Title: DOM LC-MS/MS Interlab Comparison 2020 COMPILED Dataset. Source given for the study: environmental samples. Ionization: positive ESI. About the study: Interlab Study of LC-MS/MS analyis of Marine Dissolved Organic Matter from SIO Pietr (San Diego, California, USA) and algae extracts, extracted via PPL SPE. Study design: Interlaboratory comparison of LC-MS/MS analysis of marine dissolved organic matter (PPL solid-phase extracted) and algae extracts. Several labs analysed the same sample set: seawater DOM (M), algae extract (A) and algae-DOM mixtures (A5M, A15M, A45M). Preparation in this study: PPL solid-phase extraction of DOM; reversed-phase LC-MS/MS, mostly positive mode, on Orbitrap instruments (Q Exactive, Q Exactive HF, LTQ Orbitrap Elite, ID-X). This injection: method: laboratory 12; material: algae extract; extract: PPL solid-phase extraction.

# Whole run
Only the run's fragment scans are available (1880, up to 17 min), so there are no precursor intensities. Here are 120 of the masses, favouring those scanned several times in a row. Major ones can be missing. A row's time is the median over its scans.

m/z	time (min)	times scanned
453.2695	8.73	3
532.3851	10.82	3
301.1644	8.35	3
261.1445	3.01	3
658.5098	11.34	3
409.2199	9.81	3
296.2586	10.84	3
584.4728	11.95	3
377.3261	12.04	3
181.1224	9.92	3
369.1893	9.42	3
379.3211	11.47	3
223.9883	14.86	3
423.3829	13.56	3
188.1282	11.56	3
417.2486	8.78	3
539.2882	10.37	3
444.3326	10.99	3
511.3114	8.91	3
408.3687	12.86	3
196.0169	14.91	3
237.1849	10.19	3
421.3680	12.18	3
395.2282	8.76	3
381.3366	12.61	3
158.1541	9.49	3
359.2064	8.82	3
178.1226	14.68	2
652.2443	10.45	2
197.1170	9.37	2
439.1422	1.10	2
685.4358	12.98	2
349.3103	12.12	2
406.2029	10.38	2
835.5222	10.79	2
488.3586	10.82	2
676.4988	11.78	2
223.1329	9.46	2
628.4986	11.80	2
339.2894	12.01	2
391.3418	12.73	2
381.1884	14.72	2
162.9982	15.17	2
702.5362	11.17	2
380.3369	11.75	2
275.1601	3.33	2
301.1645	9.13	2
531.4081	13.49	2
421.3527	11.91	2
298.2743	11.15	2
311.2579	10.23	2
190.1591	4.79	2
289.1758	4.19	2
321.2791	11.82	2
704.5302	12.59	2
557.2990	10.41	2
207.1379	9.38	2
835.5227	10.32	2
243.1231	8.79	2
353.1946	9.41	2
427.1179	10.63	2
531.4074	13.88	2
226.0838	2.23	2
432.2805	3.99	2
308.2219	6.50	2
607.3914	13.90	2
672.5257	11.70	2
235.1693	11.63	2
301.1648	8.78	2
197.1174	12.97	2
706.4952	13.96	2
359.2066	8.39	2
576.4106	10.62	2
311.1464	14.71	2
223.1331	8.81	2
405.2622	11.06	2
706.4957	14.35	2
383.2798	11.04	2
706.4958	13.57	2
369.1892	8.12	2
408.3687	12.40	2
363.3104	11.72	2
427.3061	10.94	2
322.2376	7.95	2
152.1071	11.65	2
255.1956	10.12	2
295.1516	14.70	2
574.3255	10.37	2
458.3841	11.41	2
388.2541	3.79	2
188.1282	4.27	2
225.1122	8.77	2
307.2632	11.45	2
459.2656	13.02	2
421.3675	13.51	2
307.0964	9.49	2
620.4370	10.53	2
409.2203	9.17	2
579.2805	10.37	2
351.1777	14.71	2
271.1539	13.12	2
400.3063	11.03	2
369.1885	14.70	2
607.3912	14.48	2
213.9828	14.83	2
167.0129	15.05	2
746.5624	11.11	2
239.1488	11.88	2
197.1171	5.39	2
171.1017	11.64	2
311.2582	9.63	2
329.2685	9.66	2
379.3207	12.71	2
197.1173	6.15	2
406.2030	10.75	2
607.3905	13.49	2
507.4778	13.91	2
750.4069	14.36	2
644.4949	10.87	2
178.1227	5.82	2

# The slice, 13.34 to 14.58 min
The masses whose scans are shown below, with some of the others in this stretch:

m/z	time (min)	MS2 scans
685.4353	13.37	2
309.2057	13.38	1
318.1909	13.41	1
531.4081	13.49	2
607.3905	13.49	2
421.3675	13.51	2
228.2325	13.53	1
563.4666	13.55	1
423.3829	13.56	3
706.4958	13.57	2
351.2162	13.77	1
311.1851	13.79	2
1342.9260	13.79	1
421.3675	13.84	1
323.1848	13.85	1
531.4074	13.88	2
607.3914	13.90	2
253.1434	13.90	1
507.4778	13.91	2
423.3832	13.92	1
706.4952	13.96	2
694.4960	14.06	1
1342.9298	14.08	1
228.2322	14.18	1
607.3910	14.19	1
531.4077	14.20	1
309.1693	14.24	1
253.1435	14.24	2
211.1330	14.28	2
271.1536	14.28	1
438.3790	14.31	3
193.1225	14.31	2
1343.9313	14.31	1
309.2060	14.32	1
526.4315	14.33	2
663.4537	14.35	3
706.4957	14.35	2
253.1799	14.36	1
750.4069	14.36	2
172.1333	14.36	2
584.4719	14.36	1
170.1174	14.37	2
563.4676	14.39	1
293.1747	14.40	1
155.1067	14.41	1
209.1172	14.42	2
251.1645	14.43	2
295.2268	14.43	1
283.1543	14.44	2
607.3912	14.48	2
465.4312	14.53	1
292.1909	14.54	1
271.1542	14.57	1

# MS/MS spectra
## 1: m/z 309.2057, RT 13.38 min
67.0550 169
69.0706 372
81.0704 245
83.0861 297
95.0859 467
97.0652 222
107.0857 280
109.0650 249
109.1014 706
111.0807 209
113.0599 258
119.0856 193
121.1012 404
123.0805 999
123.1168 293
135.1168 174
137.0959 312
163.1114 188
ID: Ion formula C18H29O4+; adduct and structure open. Confidence 0.98.

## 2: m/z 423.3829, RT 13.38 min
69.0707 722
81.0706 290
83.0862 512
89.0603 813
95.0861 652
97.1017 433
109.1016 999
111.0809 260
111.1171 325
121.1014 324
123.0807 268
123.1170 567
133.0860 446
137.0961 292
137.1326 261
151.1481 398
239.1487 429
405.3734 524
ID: Ion C27H51O3+, likely [M+H]+ of C27H50O3; structure open. Confidence 0.90.

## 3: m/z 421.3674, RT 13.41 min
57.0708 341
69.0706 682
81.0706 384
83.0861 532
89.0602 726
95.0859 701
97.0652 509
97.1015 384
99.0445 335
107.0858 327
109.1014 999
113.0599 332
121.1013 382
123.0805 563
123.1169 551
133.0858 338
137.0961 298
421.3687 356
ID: Ion C27H49O3+, likely [M+H]+ of C27H48O3; structure open. Confidence 0.75.

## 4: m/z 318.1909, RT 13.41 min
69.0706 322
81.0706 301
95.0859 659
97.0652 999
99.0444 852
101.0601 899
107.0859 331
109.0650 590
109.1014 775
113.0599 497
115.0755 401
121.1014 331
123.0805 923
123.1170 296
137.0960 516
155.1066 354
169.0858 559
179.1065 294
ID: Ion C15H28NO6+, likely [M+NH4]+ of C15H24O6; structure open. Confidence 0.88.

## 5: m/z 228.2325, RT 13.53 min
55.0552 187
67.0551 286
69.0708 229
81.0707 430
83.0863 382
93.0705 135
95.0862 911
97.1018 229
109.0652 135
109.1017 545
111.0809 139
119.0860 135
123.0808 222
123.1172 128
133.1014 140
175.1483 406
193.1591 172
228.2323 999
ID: Ion formula C14H30NO+; adduct and structure open. Confidence 0.97.

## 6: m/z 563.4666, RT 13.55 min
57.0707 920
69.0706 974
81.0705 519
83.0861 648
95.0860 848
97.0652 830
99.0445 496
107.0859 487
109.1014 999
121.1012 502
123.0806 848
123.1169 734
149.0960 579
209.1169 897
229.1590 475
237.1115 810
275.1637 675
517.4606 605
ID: Tentative composition C35H63O5+. Another ion of the same compound would help confirm this. Confidence 0.87.

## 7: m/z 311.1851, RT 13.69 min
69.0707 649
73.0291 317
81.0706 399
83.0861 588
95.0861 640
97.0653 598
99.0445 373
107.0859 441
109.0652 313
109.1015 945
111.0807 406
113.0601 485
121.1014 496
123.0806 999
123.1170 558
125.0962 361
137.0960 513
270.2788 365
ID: Ion formula C17H27O5+; adduct and structure open. Another ion of the same compound would help confirm this. Confidence 0.91.

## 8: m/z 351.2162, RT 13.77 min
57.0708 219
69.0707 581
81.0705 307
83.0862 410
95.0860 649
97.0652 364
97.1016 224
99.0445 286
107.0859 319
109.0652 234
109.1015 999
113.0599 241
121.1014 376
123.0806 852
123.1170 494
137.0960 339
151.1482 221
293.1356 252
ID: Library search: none. Tentative formulas, best first: C20H31O5+, score 0.75. If right, neutral C20H30O5, [M+H]+. Fragments with one fitting formula: 109.1015 C8H13+, 107.0859 C8H11+, 95.0860 C7H11+, 83.0862 C6H11+, 69.0707 C5H9+.

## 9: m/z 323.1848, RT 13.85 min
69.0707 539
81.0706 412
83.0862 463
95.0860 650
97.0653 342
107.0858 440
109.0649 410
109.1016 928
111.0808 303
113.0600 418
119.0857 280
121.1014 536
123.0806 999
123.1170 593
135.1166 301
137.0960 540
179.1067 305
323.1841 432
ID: Tentative composition C18H27O5+. Another ion of the same compound would help confirm this. Confidence 0.58.

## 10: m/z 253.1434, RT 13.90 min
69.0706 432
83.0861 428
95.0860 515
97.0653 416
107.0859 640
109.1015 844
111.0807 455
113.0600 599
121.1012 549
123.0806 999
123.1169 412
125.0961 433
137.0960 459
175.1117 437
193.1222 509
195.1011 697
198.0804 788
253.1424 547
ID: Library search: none. No confident formula. Precursor loses C2H4O2 to 193.1222, C6H10O4 to 107.0859. Fragments with one fitting formula: 109.1015 C8H13+, 107.0859 C8H11+, 95.0860 C7H11+, 83.0861 C6H11+, 69.0706 C5H9+.

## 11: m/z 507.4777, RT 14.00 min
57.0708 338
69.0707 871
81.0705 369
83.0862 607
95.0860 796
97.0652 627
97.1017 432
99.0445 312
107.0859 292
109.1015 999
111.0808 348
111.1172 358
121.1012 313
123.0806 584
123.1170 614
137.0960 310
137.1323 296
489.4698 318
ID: Best formula C33H62O3 as [M+H]+; not identified further.

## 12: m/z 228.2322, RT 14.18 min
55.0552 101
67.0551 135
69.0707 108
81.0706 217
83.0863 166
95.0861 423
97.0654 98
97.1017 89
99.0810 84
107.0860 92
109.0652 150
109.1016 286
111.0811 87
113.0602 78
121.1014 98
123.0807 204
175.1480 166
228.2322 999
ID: Tentative composition C14H30NO+. Confidence 0.87.
Ranked candidates for C14H29NO [M+H]+: 0.25 Tetradecanamide, CCCCCCCCCCCCCC(N)=O | 0.75 other

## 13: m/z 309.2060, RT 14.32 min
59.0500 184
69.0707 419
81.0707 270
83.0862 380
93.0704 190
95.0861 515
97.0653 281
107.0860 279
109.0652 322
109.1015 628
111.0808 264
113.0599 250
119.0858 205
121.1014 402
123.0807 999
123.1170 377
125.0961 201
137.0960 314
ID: Ion formula C18H29O4+; adduct and structure open. Confidence 0.99.

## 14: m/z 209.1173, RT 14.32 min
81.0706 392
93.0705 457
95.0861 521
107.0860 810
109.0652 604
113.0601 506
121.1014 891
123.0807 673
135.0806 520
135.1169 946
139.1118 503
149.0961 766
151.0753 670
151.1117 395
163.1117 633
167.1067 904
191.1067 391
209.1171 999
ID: Ion formula C12H17O3+; adduct and structure open. Confidence 1.00.

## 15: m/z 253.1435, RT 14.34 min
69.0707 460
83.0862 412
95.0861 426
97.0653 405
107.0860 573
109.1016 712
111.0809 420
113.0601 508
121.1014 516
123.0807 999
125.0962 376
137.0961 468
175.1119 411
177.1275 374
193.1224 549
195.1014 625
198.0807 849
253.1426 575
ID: Ion formula C14H21O4+; adduct and structure open. Confidence 0.99.

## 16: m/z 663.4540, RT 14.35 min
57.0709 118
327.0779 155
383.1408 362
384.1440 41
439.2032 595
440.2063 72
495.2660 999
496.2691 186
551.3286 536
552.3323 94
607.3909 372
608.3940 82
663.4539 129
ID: Tris(2,4-di-tert-butylphenyl)phosphate, C42H63O4P, [M+H]+, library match (level 2). SMILES CC(C)(C)c1ccc(OP(=O)(Oc2ccc(C(C)(C)C)cc2C(C)(C)C)Oc2ccc(C(C)(C)C)cc2C(C)(C)C)c(C(C)(C)C)c1

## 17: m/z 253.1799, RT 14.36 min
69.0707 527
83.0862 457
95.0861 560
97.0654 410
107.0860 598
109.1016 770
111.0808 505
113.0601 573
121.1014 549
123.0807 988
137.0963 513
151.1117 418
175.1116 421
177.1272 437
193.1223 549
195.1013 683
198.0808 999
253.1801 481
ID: Ion formula C15H25O3+; adduct and structure open. Confidence 1.00.

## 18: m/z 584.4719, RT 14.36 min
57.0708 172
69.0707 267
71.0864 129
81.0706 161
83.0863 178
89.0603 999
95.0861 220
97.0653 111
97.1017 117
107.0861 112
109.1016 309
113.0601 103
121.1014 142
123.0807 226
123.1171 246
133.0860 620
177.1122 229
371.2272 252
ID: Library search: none. No confident formula. Fragments with one fitting formula: 109.1016 C8H13+, 95.0861 C7H11+, 89.0603 C4H9O2+, 83.0863 C6H11+, 69.0707 C5H9+.

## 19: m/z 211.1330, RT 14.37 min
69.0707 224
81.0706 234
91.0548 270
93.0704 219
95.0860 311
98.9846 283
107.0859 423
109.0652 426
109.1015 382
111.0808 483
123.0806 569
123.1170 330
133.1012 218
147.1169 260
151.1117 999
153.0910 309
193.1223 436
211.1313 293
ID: Ion C12H19O3+, likely [M+H]+ of C12H18O3; structure open. Confidence 0.86.

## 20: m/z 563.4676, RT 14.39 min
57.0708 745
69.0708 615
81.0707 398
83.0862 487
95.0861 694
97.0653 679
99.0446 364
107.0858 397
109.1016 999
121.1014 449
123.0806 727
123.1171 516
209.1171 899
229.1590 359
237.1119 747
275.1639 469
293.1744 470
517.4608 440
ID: Tentative composition C35H63O5+. Another ion of the same compound would help confirm this. Confidence 0.78.

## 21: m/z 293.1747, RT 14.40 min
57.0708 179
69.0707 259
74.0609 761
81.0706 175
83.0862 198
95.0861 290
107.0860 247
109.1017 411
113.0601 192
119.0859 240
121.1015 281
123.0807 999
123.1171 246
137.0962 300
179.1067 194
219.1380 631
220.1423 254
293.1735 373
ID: Ion C17H25O4+, likely [M+H]+ of C17H24O4; structure open. Confidence 0.87.

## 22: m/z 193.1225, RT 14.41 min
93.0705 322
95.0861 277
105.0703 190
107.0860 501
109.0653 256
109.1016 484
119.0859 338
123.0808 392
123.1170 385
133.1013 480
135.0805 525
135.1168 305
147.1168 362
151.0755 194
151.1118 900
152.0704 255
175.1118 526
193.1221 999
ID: Ion formula C12H17O2+; adduct and structure open. Confidence 1.00.

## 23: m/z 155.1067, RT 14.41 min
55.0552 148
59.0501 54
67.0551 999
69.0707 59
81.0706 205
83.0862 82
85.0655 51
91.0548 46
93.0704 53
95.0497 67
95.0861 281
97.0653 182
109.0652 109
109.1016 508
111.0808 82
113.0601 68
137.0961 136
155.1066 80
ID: Ion C9H15O2+, likely [M+H]+ of C9H14O2; structure open. Confidence 0.82.

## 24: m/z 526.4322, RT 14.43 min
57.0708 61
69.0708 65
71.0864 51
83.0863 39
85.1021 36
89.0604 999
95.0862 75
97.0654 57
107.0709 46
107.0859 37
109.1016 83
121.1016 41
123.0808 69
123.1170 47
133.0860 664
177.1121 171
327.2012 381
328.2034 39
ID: Ion C27H60NO8+, likely [M+NH4]+ of C27H56O8; structure open. Confidence 0.95.
Ranked candidates for C27H56O8 [M+NH4]+: 0.19 CCCCCCCCCCCCCOCCOCCOCCOCCOCCOCCOCCO | 0.10 CCCCCCCCCCCC(C)OCCOCCOCCOCCOCCOCCOCCO (in silico) | 0.71 other

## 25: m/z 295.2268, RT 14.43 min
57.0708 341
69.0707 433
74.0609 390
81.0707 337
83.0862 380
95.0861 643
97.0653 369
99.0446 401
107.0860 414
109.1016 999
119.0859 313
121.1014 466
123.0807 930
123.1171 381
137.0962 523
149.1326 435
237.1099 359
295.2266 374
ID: Ion formula C18H31O3+; adduct and structure open. Confidence 1.00.

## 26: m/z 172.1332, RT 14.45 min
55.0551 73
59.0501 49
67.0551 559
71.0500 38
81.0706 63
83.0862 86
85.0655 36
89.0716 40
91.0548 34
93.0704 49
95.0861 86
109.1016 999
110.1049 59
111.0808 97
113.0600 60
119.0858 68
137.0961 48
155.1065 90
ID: Ion formula C9H18NO2+; adduct and structure open. Confidence 1.00.

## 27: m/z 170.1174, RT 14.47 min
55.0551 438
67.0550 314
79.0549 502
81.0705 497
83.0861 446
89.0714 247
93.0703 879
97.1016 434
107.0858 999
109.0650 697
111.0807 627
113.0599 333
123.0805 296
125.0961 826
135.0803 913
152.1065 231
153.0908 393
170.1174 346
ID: Ion formula C9H16NO2+; adduct and structure open. Confidence 1.00.

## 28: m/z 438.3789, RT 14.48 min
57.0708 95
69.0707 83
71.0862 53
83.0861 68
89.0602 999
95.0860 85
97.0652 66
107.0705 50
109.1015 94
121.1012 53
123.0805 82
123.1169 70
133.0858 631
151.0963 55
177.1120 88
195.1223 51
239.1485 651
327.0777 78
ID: Ion C23H52NO6+, likely [M+NH4]+ of C23H48O6; structure open. Confidence 0.86.
Ranked candidates for C23H48O6 [M+NH4]+: 0.13 2-[2-[2-[2-(2-tridecoxyethoxy)ethoxy]ethoxy]ethoxy]ethanol, CCCCCCCCCCCCCOCCOCCOCCOCCOCCO | 0.08 CCCCCCCCCCCC(C)OCCOCCOCCOCCOCCO (in silico) | 0.03 CCCCCCCC(CCCCC)OCCOCCOCCOCCOCCO | 0.76 other

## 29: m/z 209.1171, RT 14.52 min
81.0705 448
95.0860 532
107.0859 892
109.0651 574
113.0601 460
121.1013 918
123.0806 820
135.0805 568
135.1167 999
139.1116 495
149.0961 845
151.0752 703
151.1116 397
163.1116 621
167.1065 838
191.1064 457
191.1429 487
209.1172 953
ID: Ion formula C12H17O3+; adduct and structure open. Confidence 1.00.

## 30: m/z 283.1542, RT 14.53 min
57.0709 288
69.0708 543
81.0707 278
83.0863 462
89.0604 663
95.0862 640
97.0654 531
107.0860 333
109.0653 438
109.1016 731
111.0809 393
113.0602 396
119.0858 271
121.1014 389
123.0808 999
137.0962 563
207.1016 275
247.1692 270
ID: Ion C15H23O5+, likely [M+H]+ of C15H22O5; structure open. Confidence 0.80.

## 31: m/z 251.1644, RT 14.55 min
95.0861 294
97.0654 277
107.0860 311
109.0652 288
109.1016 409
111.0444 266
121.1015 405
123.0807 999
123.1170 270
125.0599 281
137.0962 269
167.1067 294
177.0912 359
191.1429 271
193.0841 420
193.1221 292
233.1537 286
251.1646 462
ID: Ion C15H23O3+, likely [M+H]+ of C15H22O3; structure open. Confidence 0.72.

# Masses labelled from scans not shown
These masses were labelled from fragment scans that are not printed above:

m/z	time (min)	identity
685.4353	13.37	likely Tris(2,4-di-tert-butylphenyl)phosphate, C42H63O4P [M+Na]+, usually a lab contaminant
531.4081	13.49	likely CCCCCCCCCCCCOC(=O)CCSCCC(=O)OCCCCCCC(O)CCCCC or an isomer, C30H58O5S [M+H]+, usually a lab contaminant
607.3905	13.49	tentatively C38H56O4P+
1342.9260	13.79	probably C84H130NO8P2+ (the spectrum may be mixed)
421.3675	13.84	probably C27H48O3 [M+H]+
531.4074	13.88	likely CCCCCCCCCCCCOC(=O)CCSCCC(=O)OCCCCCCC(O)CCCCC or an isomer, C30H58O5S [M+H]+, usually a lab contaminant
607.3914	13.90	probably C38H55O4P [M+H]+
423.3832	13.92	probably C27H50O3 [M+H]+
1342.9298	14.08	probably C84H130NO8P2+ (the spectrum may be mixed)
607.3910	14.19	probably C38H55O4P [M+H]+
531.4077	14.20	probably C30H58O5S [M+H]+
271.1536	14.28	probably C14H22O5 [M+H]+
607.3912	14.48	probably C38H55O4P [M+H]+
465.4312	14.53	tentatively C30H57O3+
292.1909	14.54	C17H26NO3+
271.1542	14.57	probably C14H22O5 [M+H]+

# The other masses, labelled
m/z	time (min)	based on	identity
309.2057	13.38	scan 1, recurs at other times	C18H29O4+ (perhaps background, or a peak's tail)
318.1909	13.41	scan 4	probably C15H24O6 [M+NH4]+
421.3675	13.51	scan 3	probably C27H48O3 [M+H]+
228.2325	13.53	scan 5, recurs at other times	C14H30NO+ (perhaps background, or a peak's tail)
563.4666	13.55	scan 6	tentatively C35H63O5+
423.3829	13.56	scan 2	probably C27H50O3 [M+H]+
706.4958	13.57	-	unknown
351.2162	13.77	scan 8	unknown
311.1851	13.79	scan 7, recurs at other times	probably C17H27O5+ (perhaps background, or a peak's tail)
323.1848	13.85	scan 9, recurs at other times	tentatively C18H27O5+ (perhaps background, or a peak's tail)
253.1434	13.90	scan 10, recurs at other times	unknown (perhaps background, or a peak's tail)
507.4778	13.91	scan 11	probably C33H62O3 [M+H]+
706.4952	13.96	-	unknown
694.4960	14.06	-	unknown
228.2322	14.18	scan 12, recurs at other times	tentatively C14H30NO+ (perhaps background, or a peak's tail)
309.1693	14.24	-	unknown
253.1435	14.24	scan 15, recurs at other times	C14H21O4+ (perhaps background, or a peak's tail)
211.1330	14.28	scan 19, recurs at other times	probably C12H18O3 [M+H]+ (perhaps background, or a peak's tail)
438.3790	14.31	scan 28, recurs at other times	probably C23H48O6 [M+NH4]+ (perhaps background, or a peak's tail)
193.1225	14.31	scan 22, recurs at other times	C12H17O2+ (perhaps background, or a peak's tail)
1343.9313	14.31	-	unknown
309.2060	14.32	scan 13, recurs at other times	C18H29O4+ (perhaps background, or a peak's tail)
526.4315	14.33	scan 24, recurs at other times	probably C27H56O8 [M+NH4]+ (perhaps background, or a peak's tail)
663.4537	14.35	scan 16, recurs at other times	putatively Tris(2,4-di-tert-butylphenyl)phosphate, C42H63O4P [M+H]+, usually a lab contaminant (perhaps background, or a peak's tail)
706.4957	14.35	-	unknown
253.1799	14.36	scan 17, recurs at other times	C15H25O3+ (perhaps background, or a peak's tail)
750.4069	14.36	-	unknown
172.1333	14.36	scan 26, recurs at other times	C9H18NO2+ (perhaps background, or a peak's tail)
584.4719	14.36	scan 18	unknown
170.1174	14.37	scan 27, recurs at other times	C9H16NO2+ (perhaps background, or a peak's tail)
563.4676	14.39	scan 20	tentatively C35H63O5+
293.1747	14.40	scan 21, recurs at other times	probably C17H24O4 [M+H]+ (perhaps background, or a peak's tail)
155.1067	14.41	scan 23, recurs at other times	probably C9H14O2 [M+H]+ (perhaps background, or a peak's tail)
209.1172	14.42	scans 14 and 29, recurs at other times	C12H17O3+ (perhaps background, or a peak's tail)
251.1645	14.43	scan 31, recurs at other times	probably C15H22O3 [M+H]+ (perhaps background, or a peak's tail)
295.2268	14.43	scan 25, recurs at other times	C18H31O3+ (perhaps background, or a peak's tail)
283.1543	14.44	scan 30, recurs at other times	probably C15H22O5 [M+H]+ (perhaps background, or a peak's tail)